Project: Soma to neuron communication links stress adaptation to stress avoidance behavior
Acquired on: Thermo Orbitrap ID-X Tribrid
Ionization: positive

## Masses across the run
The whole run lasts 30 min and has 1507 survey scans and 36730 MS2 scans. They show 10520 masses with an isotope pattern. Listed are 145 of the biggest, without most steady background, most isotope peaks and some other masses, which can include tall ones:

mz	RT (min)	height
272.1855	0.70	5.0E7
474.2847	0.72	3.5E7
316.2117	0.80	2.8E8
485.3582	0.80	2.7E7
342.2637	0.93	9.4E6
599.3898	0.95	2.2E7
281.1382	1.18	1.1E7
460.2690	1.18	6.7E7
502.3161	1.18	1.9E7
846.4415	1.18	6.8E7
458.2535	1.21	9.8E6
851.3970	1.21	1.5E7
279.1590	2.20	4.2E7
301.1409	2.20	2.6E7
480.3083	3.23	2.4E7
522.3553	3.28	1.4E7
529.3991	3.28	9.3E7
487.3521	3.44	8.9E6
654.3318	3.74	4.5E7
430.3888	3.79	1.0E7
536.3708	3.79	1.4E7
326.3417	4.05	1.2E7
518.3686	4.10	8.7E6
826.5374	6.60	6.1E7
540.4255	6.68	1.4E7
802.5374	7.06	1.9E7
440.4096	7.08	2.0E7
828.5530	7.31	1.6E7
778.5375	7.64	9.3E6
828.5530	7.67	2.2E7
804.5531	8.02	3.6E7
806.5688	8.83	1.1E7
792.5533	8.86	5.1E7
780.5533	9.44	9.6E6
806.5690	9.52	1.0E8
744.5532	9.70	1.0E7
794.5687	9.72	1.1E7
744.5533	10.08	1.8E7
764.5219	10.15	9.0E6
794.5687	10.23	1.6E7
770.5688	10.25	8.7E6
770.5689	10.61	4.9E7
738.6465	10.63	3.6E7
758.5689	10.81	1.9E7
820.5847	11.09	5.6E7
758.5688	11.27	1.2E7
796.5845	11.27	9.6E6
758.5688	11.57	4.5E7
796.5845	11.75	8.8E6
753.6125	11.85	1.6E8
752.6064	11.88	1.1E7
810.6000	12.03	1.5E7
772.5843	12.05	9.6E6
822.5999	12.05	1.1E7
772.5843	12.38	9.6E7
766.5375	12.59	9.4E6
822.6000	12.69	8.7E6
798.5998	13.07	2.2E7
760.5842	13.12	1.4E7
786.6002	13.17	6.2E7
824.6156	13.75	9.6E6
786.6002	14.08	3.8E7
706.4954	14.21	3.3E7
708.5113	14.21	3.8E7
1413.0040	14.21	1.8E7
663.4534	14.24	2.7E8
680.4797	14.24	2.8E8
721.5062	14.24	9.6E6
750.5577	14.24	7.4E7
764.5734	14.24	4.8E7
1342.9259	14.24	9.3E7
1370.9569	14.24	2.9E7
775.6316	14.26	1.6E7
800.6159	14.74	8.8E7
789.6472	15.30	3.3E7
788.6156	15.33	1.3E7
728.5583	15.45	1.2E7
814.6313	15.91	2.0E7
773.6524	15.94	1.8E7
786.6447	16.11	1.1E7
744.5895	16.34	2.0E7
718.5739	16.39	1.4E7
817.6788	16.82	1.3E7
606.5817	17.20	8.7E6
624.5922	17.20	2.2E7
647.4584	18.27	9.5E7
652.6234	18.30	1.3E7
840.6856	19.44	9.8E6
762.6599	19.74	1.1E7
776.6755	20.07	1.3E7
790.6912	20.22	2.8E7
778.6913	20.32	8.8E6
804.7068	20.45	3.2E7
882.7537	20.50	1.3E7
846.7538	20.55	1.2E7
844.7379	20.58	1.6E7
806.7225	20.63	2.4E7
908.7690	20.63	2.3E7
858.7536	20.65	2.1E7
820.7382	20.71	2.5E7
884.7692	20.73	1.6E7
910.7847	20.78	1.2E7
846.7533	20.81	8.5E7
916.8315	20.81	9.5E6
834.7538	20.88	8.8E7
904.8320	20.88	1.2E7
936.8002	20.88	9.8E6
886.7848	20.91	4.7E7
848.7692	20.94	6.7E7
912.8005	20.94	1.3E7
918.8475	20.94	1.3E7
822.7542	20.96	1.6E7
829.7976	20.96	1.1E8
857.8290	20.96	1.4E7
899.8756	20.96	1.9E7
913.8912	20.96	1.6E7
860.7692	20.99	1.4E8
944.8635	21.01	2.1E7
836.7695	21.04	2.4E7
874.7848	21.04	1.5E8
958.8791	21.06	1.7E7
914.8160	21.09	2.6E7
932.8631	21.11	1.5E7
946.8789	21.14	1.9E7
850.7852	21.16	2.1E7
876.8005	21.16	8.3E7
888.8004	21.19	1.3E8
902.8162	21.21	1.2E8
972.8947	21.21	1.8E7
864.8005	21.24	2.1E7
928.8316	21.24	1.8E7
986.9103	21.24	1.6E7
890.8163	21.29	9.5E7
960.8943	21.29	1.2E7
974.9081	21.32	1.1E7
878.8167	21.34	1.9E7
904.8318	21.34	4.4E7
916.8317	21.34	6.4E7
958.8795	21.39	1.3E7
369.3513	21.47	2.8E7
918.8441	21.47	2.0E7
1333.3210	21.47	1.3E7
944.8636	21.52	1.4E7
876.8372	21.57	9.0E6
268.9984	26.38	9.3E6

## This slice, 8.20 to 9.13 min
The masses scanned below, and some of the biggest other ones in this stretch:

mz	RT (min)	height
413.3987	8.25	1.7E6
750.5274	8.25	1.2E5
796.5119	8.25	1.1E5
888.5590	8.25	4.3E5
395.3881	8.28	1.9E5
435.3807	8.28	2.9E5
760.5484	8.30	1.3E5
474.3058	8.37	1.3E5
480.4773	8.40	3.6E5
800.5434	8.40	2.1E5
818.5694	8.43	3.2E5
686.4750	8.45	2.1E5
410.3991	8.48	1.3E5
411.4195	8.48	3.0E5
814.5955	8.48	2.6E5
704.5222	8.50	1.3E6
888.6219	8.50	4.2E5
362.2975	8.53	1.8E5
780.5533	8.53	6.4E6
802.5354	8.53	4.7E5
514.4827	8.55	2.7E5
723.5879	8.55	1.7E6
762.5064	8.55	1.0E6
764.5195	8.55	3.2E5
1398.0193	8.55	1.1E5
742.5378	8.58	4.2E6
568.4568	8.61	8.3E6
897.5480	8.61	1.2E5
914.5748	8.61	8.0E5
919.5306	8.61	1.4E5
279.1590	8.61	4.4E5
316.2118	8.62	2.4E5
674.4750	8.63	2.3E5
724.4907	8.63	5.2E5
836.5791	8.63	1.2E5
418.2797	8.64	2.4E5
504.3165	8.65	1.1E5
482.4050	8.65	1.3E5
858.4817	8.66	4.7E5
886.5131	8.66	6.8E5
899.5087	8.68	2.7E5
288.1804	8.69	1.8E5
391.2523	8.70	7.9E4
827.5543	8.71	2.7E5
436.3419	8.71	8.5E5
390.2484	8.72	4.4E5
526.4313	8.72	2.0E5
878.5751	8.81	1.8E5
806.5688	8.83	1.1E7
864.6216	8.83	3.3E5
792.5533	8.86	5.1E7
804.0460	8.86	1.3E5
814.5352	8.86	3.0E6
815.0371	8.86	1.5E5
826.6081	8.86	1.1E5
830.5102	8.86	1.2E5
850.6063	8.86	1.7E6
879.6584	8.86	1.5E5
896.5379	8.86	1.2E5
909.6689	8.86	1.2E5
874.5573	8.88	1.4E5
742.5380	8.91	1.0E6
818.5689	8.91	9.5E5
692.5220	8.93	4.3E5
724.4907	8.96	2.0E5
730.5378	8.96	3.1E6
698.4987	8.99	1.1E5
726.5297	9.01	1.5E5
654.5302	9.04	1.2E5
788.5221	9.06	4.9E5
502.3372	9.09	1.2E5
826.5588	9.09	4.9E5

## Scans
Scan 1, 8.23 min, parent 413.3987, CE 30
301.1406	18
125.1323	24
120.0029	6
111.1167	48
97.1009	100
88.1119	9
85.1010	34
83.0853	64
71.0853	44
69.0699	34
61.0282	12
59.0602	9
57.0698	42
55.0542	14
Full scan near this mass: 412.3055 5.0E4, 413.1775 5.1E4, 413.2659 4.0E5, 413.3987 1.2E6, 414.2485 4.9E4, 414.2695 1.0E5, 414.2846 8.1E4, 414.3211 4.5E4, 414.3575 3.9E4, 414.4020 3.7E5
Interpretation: Fragment formulas: 111.1167 C8H15+, 97.1009 C7H13+, 83.0853 C6H11+, 71.0853 C5H11+. Ion C26H53O3+, likely [M+H]+ of C26H52O3; structure open. (p = 0.98)

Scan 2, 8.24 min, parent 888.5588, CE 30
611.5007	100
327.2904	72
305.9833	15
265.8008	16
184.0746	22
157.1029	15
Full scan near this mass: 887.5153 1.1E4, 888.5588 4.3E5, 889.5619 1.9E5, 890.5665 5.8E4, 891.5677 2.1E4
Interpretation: PI 37:5, C46H79O13P, [M+NH4]+; phosphatidylinositol by its class-specific fragments.

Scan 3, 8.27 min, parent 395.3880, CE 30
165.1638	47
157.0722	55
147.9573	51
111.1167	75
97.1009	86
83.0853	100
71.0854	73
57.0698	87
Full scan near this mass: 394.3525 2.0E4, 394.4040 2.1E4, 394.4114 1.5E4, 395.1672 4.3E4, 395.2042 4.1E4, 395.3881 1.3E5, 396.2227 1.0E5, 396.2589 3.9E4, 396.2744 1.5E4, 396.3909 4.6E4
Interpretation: Assigned product ions: 97.1009 C7H13+, 83.0853 C6H11+, 57.0698 C4H9+. Ion formula C26H51O2+; adduct and structure open. (p = 0.98)

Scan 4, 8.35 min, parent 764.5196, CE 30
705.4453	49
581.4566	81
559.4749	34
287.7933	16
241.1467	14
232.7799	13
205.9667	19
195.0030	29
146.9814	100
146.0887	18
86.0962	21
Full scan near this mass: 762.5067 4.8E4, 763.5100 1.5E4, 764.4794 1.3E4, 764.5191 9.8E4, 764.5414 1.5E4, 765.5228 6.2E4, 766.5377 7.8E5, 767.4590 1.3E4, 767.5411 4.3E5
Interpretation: Fragment formulas: 581.4566 C38H61O4+, 146.9814 C2H5NaO4P+. Ion C41H76NNaO8P+, likely [M+Na]+ of C41H76NO8P; structure open. (p = 0.93) Likely class: Glycerophospholipids.

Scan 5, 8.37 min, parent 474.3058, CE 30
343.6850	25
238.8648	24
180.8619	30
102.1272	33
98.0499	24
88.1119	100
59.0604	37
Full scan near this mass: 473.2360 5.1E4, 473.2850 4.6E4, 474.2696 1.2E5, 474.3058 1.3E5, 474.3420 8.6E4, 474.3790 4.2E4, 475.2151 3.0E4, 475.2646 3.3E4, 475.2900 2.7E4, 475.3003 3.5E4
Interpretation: Fragments with one fitting formula: 102.1272 C6H16N+, 88.1119 C5H14N+, 59.0604 C2H7N2+. The spectrum may be mixed.

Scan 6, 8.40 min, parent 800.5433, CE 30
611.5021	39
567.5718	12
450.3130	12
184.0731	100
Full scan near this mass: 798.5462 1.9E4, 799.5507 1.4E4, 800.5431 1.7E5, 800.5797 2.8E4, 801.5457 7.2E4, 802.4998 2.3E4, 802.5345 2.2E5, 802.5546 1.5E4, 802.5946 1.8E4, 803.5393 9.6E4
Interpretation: Fragment formulas: 611.5021 C40H67O4+, 184.0731 C5H15NO4P+. Ion formula C43H79NO10P+; adduct and structure open. (p = 0.90)

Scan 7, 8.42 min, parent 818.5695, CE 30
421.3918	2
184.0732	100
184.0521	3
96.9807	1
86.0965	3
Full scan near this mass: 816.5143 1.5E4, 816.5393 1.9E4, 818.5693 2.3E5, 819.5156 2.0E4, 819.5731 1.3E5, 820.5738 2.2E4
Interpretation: Tentative composition C47H81NO8P+. (p = 0.85)

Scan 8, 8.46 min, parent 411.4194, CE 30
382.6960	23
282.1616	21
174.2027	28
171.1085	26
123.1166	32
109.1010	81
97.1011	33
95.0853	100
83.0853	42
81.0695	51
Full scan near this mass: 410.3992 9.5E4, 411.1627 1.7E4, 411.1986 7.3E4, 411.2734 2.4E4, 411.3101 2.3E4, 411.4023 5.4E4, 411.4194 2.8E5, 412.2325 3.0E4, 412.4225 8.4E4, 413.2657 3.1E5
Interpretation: Fragments: 109.1010 C8H13+, 95.0853 C7H11+, 83.0853 C6H11+, 81.0695 C6H9+. Ion C27H55O2+, likely [M+H]+ of C27H54O2; structure open. (p = 0.91)

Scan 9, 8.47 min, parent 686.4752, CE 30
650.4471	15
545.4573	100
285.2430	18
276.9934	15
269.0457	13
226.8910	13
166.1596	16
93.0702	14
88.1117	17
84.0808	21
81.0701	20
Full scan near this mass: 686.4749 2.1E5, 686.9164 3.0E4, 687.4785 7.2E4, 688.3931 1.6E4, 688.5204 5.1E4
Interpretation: Fragments are those of a phosphatidylethanolamine. Mass fits PE 32:3, C37H68NO8P, as [M+H]+.

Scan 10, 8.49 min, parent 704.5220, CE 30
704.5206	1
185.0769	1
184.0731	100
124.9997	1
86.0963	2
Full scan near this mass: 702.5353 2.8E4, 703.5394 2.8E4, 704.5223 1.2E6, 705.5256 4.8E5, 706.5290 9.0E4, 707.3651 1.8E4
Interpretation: Ion C38H75NO8P+, likely [M+H]+ of C38H74NO8P; structure open. (p = 0.96) Likely class: Glycerophospholipids.

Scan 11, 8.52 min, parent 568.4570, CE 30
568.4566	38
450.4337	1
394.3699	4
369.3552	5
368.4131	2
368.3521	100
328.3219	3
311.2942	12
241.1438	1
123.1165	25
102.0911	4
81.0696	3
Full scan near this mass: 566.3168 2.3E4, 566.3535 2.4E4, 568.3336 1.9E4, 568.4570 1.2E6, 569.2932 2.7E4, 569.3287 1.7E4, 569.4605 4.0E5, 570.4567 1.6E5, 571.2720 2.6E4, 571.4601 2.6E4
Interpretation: Assigned ions: 368.3521 C23H46NO2+, 123.1165 C9H15+. Tentative composition C33H62NO6+. (p = 0.85)

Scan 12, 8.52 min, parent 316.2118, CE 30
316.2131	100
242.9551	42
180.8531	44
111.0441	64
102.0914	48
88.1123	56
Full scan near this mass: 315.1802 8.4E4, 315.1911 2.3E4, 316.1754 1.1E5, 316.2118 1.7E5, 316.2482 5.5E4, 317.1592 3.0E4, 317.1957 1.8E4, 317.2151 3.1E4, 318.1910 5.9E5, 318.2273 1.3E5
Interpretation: Peaks explained: 111.0441 C6H7O2+, 88.1123 C5H14N+. Ion formula C16H30NO5+; adduct and structure open. (p = 0.95)

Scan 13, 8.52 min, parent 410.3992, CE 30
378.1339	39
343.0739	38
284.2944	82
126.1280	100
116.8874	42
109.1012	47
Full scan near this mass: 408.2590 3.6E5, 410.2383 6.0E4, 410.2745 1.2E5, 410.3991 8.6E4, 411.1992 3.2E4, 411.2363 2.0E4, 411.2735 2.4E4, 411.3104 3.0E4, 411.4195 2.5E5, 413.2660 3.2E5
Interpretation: Ion formula C26H52NO2+; adduct and structure open. (p = 0.99)

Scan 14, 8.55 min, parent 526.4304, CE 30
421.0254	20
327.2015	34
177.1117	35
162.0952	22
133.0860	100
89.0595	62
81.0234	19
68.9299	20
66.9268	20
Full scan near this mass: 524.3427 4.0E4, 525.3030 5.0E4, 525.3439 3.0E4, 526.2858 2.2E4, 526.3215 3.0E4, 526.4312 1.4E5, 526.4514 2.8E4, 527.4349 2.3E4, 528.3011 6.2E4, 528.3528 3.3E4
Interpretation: Ion C27H60NO8+, likely [M+NH4]+ of C27H56O8; structure open. (p = 0.94). Likely class: Organooxygen compounds.
Possible structures for C27H56O8 [M+NH4]+ (probability):
0.19 CCCCCCCCCCCCCOCCOCCOCCOCCOCCOCCOCCO
0.10 CCCCCCCCCCCC(C)OCCOCCOCCOCCOCCOCCOCCO (in silico)
0.71 none of these

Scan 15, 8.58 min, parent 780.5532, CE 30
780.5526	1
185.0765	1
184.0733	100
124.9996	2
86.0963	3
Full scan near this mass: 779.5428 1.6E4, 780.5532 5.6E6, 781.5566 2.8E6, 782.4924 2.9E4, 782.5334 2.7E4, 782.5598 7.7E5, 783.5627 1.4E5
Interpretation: Ion C44H79NO8P+, likely [M+H]+ of C44H78NO8P; structure open. (p = 1.00) Likely class: Glycerophospholipids.

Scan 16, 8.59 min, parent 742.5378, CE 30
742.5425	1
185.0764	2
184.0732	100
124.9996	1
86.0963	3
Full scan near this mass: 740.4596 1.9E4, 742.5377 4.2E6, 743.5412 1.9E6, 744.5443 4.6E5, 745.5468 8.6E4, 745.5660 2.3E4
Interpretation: Ion C41H77NO8P+, likely [M+H]+ of C41H76NO8P; structure open. (p = 0.95) Likely class: Glycerophospholipids.

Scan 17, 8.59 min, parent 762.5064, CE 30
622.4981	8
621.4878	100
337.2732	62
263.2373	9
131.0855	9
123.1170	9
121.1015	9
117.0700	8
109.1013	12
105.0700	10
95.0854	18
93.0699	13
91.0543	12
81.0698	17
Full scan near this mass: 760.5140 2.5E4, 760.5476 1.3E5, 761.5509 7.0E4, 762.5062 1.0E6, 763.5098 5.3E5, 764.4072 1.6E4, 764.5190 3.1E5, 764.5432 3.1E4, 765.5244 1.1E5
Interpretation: Peaks explained: 621.4878 C41H65O4+, 337.2732 C21H37O3+, 95.0854 C7H11+. [M+H]+ of PE 38:7, C43H72NO8P (rule-based lipid annotation).

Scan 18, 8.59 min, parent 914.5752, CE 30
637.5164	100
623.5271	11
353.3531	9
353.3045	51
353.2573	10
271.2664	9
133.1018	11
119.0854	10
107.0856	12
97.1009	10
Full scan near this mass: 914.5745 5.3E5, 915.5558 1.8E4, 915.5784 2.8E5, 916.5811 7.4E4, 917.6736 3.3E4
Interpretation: Fragments: 353.3045 C22H41O3+, 133.1018 C10H13+, 119.0854 C9H11+, 107.0856 C8H11+, 97.1009 C7H13+. PI 39:6, C48H81O13P, [M+NH4]+; phosphatidylinositol by its class-specific fragments.

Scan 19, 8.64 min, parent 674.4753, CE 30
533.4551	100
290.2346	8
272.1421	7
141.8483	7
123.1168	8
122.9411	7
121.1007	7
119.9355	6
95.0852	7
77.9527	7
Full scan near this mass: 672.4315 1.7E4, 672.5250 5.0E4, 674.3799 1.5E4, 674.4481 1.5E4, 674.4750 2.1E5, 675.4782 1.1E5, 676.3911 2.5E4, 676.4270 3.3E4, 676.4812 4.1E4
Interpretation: Peaks explained: 533.4551 C34H61O4+, 123.1168 C9H15+, 95.0852 C7H11+. phosphatidylethanolamine; PE 31:2; C36H68NO8P; [M+H]+. Sum composition; the individual chains are not resolved.

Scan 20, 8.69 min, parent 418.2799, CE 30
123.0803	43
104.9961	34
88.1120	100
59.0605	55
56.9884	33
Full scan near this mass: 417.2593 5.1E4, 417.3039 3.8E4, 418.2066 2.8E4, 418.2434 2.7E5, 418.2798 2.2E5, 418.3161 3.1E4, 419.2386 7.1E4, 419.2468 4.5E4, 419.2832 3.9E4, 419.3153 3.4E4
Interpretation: Tentative composition C21H40NO7+. This scan alone may not settle the call. (p = 0.88) The spectrum may be mixed.

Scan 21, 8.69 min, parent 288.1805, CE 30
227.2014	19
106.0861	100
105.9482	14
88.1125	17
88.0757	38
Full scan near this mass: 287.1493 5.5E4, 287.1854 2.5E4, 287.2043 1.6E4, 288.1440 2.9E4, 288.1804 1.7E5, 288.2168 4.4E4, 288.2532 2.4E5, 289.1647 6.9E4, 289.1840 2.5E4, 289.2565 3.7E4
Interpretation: Ion formula C14H26NO5+; adduct and structure open. This scan alone may not settle the call. (p = 0.91) The spectrum may be mixed.

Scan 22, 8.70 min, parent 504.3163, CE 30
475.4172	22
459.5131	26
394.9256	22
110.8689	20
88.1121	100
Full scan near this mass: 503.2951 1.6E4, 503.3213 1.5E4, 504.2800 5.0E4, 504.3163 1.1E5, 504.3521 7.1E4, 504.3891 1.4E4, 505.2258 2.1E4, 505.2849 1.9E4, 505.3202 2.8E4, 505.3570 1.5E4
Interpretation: Tentative formulas, best first: C25H46NO9+ 0.14. Fragments with one fitting formula: 88.1121 C5H14N+. The spectrum may be mixed.

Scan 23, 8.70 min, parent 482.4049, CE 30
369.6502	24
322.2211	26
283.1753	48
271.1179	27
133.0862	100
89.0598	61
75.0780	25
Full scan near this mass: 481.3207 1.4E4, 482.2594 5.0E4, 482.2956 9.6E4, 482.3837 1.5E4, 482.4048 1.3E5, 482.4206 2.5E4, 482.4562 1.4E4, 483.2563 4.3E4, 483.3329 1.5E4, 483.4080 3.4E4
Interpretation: Tentatively CCCCCCCCCCCCCOCCOCCOCCOCCOCCOCCO or a related isomer (C25H52O7, [M+NH4]+). (p = 0.51) The spectrum may be mixed.
Possible structures for C25H52O7 [M+NH4]+ (probability):
0.43 CCCCCCCCCCCCCOCCOCCOCCOCCOCCOCCO
0.57 none of these

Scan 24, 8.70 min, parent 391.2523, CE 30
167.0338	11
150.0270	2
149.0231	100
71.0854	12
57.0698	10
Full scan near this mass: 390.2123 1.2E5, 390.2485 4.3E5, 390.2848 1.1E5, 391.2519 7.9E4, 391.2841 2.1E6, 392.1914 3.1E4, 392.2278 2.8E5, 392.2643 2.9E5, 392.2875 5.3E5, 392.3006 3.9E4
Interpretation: Fragments with one fitting formula: 71.0854 C5H11+, 57.0698 C4H9+. The spectrum may be mixed.

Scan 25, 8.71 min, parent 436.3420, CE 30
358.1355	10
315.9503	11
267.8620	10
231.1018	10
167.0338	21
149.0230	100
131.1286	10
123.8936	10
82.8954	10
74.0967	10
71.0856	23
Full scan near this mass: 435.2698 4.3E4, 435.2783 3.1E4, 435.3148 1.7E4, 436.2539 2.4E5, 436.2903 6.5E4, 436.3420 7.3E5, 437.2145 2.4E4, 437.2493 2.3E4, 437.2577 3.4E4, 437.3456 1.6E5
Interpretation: Ion C26H46NO4+, likely [M+NH4]+ of C26H42O4; structure open. (p = 0.89).
Possible structures for C26H42O4 [M+NH4]+ (probability):
0.11 Dinonyl phthalate, CCCCCCCCCOC(=O)c1ccccc1C(=O)OCCCCCCCCC
0.05 Octyl decyl phthalate, CCCCCCCCCCOC(=O)c1ccccc1C(=O)OCCCCCCCC
0.04 1-O-heptyl 2-O-undecyl benzene-1,2-dicarboxylate, CCCCCCCCCCCOC(=O)c1ccccc1C(=O)OCCCCCCC
0.03 bis(2-ethylheptyl) benzene-1,2-dicarboxylate, CCCCCC(CC)COC(=O)c1ccccc1C(=O)OCC(CC)CCCCC
0.77 none of these

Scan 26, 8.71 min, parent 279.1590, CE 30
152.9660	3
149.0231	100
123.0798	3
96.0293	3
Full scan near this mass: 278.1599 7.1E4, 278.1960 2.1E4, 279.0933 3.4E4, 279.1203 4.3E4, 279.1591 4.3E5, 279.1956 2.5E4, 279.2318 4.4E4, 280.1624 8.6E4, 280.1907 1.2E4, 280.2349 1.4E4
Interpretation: Ion C16H23O4+, likely [M+H]+ of C16H22O4; structure open. (p = 0.80). Likely class: Benzene and substituted derivatives.
Possible structures for C16H22O4 [M+H]+ (probability):
0.26 Dibutyl phthalate, CCCCOC(=O)c1ccccc1C(=O)OCCCC
0.07 Octyl hydrogen phthalate, CCCCCCCCOC(=O)c1ccccc1C(=O)O
0.06 Diisobutyl phthalate, CC(C)COC(=O)c1ccccc1C(=O)OCC(C)C
0.03 Butyl isobutyl phthalate, CCCCOC(=O)c1ccccc1C(=O)OCC(C)C
0.58 none of these

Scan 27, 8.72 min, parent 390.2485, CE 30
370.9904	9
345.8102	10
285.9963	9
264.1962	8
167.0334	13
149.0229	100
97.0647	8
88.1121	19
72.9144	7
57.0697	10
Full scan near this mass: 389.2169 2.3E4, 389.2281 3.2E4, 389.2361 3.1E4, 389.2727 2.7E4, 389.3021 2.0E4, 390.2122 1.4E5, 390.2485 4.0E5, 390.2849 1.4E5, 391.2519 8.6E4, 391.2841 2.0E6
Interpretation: Fragments with one fitting formula: 97.0647 C6H9O+, 88.1121 C5H14N+, 57.0697 C4H9+.

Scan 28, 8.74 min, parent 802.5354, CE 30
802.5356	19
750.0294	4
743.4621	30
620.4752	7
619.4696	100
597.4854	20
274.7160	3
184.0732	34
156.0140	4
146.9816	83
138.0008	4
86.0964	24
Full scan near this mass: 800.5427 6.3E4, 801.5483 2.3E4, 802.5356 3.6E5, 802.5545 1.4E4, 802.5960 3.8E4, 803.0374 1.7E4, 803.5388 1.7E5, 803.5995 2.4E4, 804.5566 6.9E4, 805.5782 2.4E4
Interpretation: Comes out with scan 15, and the two masses fit one molecule, C44H78NO8P, as [M+H]+ there and [M+Na]+ here. So this ion is probably C44H78NNaO8P+.

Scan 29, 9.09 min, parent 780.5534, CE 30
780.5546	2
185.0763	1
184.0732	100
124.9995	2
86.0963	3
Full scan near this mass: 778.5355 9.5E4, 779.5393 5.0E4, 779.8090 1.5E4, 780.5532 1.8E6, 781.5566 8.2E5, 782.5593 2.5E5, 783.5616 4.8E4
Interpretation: Ion C44H79NO8P+, likely [M+H]+ of C44H78NO8P; structure open. (p = 1.00) Likely class: Glycerophospholipids.

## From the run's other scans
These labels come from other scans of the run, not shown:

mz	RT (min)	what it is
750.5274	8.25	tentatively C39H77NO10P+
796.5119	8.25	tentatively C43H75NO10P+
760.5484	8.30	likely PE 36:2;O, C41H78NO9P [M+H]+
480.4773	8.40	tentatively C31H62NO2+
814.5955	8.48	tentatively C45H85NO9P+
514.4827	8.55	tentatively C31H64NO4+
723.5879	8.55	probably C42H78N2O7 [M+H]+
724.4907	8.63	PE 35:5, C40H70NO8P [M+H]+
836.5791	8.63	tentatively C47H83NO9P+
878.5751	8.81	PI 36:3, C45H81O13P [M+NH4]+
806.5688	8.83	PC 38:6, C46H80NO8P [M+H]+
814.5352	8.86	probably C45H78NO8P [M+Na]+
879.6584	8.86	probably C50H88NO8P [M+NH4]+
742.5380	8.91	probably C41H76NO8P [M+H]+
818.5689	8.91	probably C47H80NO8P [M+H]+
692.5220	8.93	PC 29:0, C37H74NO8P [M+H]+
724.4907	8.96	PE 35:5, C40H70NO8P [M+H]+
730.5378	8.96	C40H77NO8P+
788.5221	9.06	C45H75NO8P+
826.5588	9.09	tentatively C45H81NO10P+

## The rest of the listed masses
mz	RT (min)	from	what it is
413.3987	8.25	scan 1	probably C26H52O3 [M+H]+
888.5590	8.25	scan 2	PI 37:5, C46H79O13P [M+NH4]+
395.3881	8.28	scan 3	C26H51O2+
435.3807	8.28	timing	probably [M+Na]+ of the molecule that gives 413.3987 (C26H52O3)
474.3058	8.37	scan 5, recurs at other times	unknown (perhaps background, or a peak's tail)
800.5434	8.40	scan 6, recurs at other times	C43H79NO10P+ (perhaps background, or a peak's tail)
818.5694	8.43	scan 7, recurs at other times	tentatively C47H81NO8P+ (perhaps background, or a peak's tail)
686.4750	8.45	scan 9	PE 32:3, C37H68NO8P [M+H]+
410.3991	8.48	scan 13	C26H52NO2+
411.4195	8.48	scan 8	probably C27H54O2 [M+H]+
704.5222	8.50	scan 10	probably C38H74NO8P [M+H]+
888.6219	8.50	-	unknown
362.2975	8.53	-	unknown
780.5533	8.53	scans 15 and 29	probably C44H78NO8P [M+H]+
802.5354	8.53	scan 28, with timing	probably [M+Na]+ of the molecule that gives 780.5533 (C44H78NO8P)
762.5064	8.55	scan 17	PE 38:7, C43H72NO8P [M+H]+
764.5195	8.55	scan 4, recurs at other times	probably C41H76NO8P [M+Na]+ (perhaps background, or a peak's tail)
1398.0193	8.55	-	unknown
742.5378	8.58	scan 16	probably C41H76NO8P [M+H]+
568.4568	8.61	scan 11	tentatively C33H62NO6+
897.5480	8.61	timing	probably [M+H]+ of the molecule that gives 914.5748 (PI 39:6)
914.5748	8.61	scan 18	PI 39:6, C48H81O13P [M+NH4]+
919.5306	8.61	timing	probably [M+Na]+ of the molecule that gives 914.5748 (PI 39:6)
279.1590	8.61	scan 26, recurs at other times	probably C16H22O4 [M+H]+ (perhaps background, or a peak's tail)
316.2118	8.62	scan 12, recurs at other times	C16H30NO5+ (perhaps background, or a peak's tail)
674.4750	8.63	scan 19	PE 31:2, C36H68NO8P [M+H]+
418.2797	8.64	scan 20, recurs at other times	tentatively C21H40NO7+ (the spectrum may be mixed) (perhaps background, or a peak's tail)
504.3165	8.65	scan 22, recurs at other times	unknown (perhaps background, or a peak's tail)
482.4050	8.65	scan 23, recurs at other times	tentatively CCCCCCCCCCCCCOCCOCCOCCOCCOCCOCCO or an isomer, C25H52O7 [M+NH4]+ (the spectrum may be mixed), usually a lab contaminant (perhaps background, or a peak's tail)
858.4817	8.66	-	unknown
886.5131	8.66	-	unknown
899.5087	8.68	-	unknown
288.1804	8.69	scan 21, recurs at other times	probably C14H26NO5+ (the spectrum may be mixed) (perhaps background, or a peak's tail)
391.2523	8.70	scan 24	unknown
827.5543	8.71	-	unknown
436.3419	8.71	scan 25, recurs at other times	probably C26H42O4 [M+NH4]+ (perhaps background, or a peak's tail)
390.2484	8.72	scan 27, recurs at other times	unknown (perhaps background, or a peak's tail)
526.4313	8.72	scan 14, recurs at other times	probably C27H56O8 [M+NH4]+ (perhaps background, or a peak's tail)
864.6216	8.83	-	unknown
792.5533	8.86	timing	probably [M+H]+ of the molecule that gives 814.5352 (C45H78NO8P)
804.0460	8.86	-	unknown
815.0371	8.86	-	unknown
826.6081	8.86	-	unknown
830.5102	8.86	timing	probably [M+K]+ of the molecule that gives 814.5352 (C45H78NO8P)
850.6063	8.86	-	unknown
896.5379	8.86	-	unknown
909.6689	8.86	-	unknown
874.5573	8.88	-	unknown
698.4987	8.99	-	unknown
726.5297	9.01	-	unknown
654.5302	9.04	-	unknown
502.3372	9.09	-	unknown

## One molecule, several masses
- At 8.25 min, 2 masses probably come from one molecule, C26H52O3: 413.3987 [M+H]+ and 435.3807 [M+Na]+.
- At 8.53 min, 2 masses probably come from one molecule, C44H78NO8P: 780.5533 [M+H]+ and 802.5354 [M+Na]+.
- At 8.61 min, 3 masses probably come from one molecule, PI 39:6 (C48H81O13P): 914.5748 [M+NH4]+, 897.5480 [M+H]+ and 919.5306 [M+Na]+.
- At 8.86 min, 3 masses probably come from one molecule, C45H78NO8P: 814.5352 [M+Na]+, 792.5533 [M+H]+ and 830.5102 [M+K]+.